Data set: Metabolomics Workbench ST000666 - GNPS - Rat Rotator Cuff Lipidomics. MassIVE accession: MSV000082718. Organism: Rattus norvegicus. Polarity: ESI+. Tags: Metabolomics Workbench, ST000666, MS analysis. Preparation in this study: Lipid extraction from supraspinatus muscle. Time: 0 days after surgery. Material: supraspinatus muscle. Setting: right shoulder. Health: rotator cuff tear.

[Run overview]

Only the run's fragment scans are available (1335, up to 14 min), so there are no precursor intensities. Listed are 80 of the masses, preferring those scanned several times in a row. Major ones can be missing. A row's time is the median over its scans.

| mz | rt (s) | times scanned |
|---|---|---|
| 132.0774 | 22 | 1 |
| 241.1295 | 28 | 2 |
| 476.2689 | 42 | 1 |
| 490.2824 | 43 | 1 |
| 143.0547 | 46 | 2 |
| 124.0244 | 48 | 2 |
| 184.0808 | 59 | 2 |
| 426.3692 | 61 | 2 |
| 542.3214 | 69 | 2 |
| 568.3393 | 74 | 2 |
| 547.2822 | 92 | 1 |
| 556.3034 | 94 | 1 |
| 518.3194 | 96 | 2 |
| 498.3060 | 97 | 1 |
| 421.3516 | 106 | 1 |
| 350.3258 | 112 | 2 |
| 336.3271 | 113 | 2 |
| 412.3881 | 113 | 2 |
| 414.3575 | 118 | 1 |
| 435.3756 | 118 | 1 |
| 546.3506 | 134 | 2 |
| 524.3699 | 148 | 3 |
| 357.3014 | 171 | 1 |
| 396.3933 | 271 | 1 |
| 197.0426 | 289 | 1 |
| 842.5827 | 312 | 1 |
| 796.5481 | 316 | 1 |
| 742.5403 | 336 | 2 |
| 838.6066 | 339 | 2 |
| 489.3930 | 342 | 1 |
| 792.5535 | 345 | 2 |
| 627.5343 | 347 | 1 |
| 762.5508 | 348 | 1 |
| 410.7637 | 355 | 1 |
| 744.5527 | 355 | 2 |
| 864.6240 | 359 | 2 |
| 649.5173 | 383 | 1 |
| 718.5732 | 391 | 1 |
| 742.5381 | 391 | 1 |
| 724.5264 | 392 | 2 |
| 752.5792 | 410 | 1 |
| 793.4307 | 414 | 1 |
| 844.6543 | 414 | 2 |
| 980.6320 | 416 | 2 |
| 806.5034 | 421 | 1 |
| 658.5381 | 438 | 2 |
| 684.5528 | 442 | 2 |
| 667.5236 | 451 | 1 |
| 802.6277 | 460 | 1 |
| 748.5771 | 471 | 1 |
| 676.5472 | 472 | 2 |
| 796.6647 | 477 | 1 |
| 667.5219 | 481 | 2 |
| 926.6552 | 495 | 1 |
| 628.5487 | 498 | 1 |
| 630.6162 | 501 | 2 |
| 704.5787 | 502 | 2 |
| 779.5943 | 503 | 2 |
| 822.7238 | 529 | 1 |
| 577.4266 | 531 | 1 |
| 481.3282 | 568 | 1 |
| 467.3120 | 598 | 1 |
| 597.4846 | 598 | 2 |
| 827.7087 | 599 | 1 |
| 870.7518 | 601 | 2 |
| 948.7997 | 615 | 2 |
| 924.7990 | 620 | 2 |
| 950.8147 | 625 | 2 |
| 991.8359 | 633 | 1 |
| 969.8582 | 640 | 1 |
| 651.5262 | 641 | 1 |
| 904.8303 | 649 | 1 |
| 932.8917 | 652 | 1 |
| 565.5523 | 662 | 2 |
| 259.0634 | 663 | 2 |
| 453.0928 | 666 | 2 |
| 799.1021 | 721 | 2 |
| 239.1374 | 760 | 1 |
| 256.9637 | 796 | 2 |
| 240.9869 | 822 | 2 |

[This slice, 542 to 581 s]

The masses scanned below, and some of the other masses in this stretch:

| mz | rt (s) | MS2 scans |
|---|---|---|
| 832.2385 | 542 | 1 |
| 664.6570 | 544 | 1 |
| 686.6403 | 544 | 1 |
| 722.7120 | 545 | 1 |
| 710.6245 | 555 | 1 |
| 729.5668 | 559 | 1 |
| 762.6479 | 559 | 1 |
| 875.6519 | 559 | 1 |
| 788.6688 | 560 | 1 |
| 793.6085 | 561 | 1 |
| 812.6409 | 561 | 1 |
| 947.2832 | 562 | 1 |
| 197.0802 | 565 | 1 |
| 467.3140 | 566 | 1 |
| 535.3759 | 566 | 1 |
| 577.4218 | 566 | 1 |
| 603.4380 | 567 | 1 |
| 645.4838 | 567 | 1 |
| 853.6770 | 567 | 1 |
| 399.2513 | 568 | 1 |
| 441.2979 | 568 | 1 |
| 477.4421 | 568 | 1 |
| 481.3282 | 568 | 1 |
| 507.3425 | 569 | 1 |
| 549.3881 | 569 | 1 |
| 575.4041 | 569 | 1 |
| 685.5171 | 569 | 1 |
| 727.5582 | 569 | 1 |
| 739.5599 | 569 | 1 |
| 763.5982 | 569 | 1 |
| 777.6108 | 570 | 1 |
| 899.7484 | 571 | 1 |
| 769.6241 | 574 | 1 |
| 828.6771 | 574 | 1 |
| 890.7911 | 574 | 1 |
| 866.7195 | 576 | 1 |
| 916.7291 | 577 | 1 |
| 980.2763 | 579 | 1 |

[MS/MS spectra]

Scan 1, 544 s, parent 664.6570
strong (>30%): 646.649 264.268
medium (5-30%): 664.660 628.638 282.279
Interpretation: [M+H]+ of Cer 18:1;O2/25:0, C43H85NO3 (rule-based lipid annotation). Double-bond positions are not determined.
Assigned peaks: m/z 264.268 C18H34N+ | m/z 282.279 C18H36NO+ | m/z 628.638 C43H82NO+ (2 H2O lost) | m/z 646.649 C43H84NO2+ (H2O lost) | m/z 664.660 precursor

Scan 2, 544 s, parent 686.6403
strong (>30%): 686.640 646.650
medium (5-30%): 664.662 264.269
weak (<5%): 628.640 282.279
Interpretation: Elutes with scan 1, and the two masses fit one molecule, C43H85NO3, as [M+H]+ there and [M+Na]+ here. Probably Cer 43:1;O2, C43H85NO3, as [M+Na]+. This ion alone may not settle the call. (p = 0.90).
Assigned peaks: m/z 264.269 C18H34N+ | m/z 282.279 C18H36NO+ | m/z 686.640 precursor

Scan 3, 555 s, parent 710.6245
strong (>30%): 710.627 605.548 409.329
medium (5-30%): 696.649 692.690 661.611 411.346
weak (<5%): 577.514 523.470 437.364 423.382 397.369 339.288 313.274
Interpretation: Likely formula C43H80O6 ([M+NH4]+, ion C43H84NO6+). (p = 0.94). Likely class: Glycerolipids.
Assigned peaks: m/z 313.274 C19H37O3+ | m/z 339.288 C21H39O3+ | m/z 397.369 C25H49O3+ | m/z 409.329 C25H45O4+ | m/z 411.346 C25H47O4+ | m/z 423.382 C27H51O3+ | m/z 437.364 C27H49O4+ | m/z 523.470 C33H63O4+ | m/z 605.548 C39H73O4+ | m/z 710.627 precursor

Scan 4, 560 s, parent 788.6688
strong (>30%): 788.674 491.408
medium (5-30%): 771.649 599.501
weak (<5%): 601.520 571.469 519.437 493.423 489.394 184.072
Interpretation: Likely formula C49H86O6 ([M+NH4]+, ion C49H90NO6+). (p = 0.99). Likely class: Glycerolipids.
Assigned peaks: m/z 489.394 C31H53O4+ | m/z 491.408 C31H55O4+ | m/z 599.501 C39H67O4+ | m/z 601.520 C39H69O4+ | m/z 771.649 C49H87O6+ (NH3 lost) | m/z 788.674 precursor

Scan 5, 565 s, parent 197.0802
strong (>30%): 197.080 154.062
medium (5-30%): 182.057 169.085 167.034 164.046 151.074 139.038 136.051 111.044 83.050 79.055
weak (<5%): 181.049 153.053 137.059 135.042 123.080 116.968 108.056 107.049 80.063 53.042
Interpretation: Likely formula C10H12O4 ([M+H]+, ion C10H13O4+). (p = 0.95).
Assigned peaks: m/z 79.055 C6H7+ | m/z 83.050 C5H7O+ | m/z 107.049 C7H7O+ (C3H6O3 lost) | m/z 111.044 C6H7O2+ (C4H6O2 lost) | m/z 123.080 C8H11O+ (C2H2O3 lost) | m/z 136.051 C8H8O2+• | m/z 137.059 C8H9O2+ (C2H4O2 lost) | m/z 139.038 C7H7O3+ (C3H6O lost) | m/z 154.062 C8H10O3+• | m/z 167.034 C8H7O4+ (C2H6 lost) | m/z 181.049 C9H9O4+ (CH4 lost) | m/z 182.057 C9H10O4+• | m/z 197.080 precursor
Ranked candidates for C10H12O4 [M+H]+: 2,6-dimethoxy-3,5-dimethylcyclohexa-2,5-diene-1,4-dione, COC1=C(C)C(=O)C(C)=C(OC)C1=O 0.07 | Aurantiogliocladin, COC1=C(OC)C(=O)C(C)=C(C)C1=O 0.05 | 4,5-dimethoxy-3,6-dimethylcyclohexa-3,5-diene-1,2-dione, COC1=C(C)C(=O)C(=O)C(C)=C1OC 0.04 | something else 0.84

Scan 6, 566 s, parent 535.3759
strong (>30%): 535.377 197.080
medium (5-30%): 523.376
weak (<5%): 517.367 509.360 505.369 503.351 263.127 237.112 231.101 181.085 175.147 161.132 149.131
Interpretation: Neutral losses: CH4O to 503.351. Tentative formulas, best first: C35H51O4+ 0.88. Under C35H51O4+: fragment formulas: 517.367 C35H49O3+, 509.360 C33H49O4+, 505.369 C34H49O3+, 503.351 C34H47O3+, 263.127 C15H19O4+, 237.112 C13H17O4+, 231.101 C14H15O3+, 197.080 C10H13O4+, 161.132 C12H17+. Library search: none.

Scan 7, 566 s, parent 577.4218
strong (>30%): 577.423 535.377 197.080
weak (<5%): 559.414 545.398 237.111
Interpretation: Neutral losses: C3H6 to 535.377. Tentative formulas, best first: C36H58NaO4+ 0.16. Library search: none.

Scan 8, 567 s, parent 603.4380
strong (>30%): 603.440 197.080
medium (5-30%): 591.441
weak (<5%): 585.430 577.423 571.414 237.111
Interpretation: Tentative formulas, best first: C38H60NaO4+ 0.15. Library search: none.

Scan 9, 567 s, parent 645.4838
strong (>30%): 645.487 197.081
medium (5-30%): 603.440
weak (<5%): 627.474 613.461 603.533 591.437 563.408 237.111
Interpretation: Best ion formula, uncertain: C43H65O4+. (p = 0.65). Likely class: Prenol lipids.
Assigned peaks: m/z 197.081 C10H13O4+ | m/z 563.408 C37H55O4+ (C6H10 lost) | m/z 603.440 C40H59O4+ (C3H6 lost) | m/z 613.461 C42H61O3+ (CH4O lost) | m/z 645.487 precursor

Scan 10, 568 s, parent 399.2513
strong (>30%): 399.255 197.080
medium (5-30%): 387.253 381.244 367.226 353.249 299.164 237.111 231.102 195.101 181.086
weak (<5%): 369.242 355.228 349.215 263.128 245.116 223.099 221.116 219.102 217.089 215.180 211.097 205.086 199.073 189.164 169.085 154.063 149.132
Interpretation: Ion formula C25H35O4+; adduct and structure open. (p = 0.98).
Assigned peaks: m/z 181.086 C10H13O3+ | m/z 189.164 C14H21+ | m/z 195.101 C11H15O3+ | m/z 197.080 C10H13O4+ | m/z 205.086 C12H13O3+ | m/z 211.097 C11H15O4+ | m/z 215.180 C16H23+ | m/z 219.102 C13H15O3+ | m/z 231.102 C14H15O3+ | m/z 237.111 C13H17O4+ | m/z 245.116 C15H17O3+ | m/z 263.128 C15H19O4+ | m/z 299.164 C19H23O3+ | m/z 349.215 C24H29O2+ | m/z 353.249 C24H33O2+ (CH2O2 lost) | m/z 355.228 C23H31O3+ (C2H4O lost) | m/z 367.226 C24H31O3+ (CH4O lost) | m/z 369.242 C24H33O3+ (CH2O lost) | m/z 381.244 C25H33O3+ (H2O lost) | m/z 399.255 precursor

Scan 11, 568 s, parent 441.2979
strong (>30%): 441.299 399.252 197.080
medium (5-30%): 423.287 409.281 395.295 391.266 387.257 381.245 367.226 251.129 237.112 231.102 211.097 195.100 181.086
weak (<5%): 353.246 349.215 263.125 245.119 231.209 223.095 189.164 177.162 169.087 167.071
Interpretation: Best ion formula, uncertain: C28H41O4+. A better scan would help confirm this. (p = 0.68).
Assigned peaks: m/z 167.071 C9H11O3+ | m/z 169.087 C9H13O3+ | m/z 181.086 C10H13O3+ | m/z 189.164 C14H21+ | m/z 197.080 C10H13O4+ | m/z 211.097 C11H15O4+ | m/z 231.102 C14H15O3+ | m/z 237.112 C13H17O4+ | m/z 251.129 C14H19O4+ | m/z 353.246 C24H33O2+ (C4H8O2 lost) | m/z 367.226 C24H31O3+ (C4H10O lost) | m/z 381.245 C25H33O3+ (C3H8O lost) | m/z 395.295 C27H39O2+ (CH2O2 lost) | m/z 399.252 C25H35O4+ (C3H6 lost) | m/z 423.287 C28H39O3+ (H2O lost) | m/z 441.299 precursor

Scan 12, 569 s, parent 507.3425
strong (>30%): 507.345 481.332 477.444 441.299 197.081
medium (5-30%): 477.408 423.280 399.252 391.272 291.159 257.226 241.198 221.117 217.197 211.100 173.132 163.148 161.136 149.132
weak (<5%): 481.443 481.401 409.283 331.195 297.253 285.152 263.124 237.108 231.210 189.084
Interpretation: Low-mass fragments fit 173.132 C13H17+, 163.148 C12H19+, 149.132 C11H17+. No confident formula. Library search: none.

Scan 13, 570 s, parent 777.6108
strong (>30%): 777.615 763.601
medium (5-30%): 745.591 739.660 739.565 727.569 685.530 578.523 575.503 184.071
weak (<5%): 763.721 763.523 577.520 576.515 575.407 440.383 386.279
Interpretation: A weak lead: PC O-34:2;O, C42H82NO8P, [M+NH4]+. (p = 0.59).
Assigned peaks: m/z 575.407 C31H60O7P+ | m/z 576.515 C33H71NO4P+ | m/z 577.520 C37H69O4+ | m/z 763.601 C41H84N2O8P+ (CH2 lost) | m/z 777.615 precursor

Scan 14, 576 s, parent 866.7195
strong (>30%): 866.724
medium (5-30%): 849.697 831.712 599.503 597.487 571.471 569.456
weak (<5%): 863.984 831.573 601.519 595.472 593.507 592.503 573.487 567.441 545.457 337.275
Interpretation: Ion formula C55H96NO6+; adduct and structure open. (p = 0.99). Likely class: Glycerolipids.
Assigned peaks: m/z 337.275 C21H37O3+ | m/z 545.457 C35H61O4+ | m/z 567.441 C37H59O4+ | m/z 569.456 C37H61O4+ | m/z 571.471 C37H63O4+ | m/z 573.487 C37H65O4+ | m/z 595.472 C39H63O4+ | m/z 597.487 C39H65O4+ | m/z 599.503 C39H67O4+ | m/z 601.519 C39H69O4+ | m/z 831.712 C55H93NO4+• | m/z 849.697 C55H93O6+ (NH3 lost) | m/z 866.724 precursor

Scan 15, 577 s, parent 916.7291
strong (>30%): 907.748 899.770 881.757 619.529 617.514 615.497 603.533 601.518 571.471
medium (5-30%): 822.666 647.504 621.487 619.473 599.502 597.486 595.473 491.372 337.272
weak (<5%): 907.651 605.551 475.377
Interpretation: Best ion formula, uncertain: C59H96NO6+.

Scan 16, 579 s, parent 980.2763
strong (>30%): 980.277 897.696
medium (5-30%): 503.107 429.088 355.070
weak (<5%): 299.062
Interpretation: Likely siloxane background ion. A better scan would help confirm this. (p = 0.93)

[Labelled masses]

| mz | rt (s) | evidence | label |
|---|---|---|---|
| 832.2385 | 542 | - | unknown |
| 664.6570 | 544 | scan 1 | Cer 18:1;O2/25:0, C43H85NO3 [M+H]+ |
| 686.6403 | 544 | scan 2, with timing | probably [M+Na]+ of the molecule that gives 664.6570 (Cer 18:1;O2/25:0) |
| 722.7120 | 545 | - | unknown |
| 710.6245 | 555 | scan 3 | probably C43H80O6 [M+NH4]+ |
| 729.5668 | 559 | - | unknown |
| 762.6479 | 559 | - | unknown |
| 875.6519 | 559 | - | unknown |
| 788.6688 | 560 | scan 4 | probably C49H86O6 [M+NH4]+ |
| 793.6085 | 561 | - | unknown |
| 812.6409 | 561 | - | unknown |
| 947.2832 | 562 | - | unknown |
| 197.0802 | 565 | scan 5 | probably C10H12O4 [M+H]+ |
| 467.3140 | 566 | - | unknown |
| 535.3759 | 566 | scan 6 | unknown |
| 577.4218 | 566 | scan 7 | unknown |
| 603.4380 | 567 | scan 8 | unknown |
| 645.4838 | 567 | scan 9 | tentatively C43H65O4+ |
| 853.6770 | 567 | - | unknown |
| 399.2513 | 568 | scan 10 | C25H35O4+ |
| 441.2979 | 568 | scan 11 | tentatively C28H41O4+ |
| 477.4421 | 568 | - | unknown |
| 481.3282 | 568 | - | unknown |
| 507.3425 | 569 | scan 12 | unknown |
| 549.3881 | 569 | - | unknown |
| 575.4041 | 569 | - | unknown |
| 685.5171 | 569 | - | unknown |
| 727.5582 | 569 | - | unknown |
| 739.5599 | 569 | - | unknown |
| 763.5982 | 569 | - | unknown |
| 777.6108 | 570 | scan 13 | tentatively PC O-34:2;O, C42H82NO8P [M+NH4]+ |
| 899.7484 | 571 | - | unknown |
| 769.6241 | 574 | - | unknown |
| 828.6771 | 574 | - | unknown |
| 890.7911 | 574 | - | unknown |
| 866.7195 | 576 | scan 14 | C55H96NO6+ |
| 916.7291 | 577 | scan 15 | perhaps an isotope peak of C59H96NO6+ |
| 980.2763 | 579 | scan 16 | probably a siloxane background ion |

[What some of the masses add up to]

- At 544 s, 2 masses probably come from one molecule, Cer 18:1;O2/25:0 (C43H85NO3): 664.6570 [M+H]+ and 686.6403 [M+Na]+.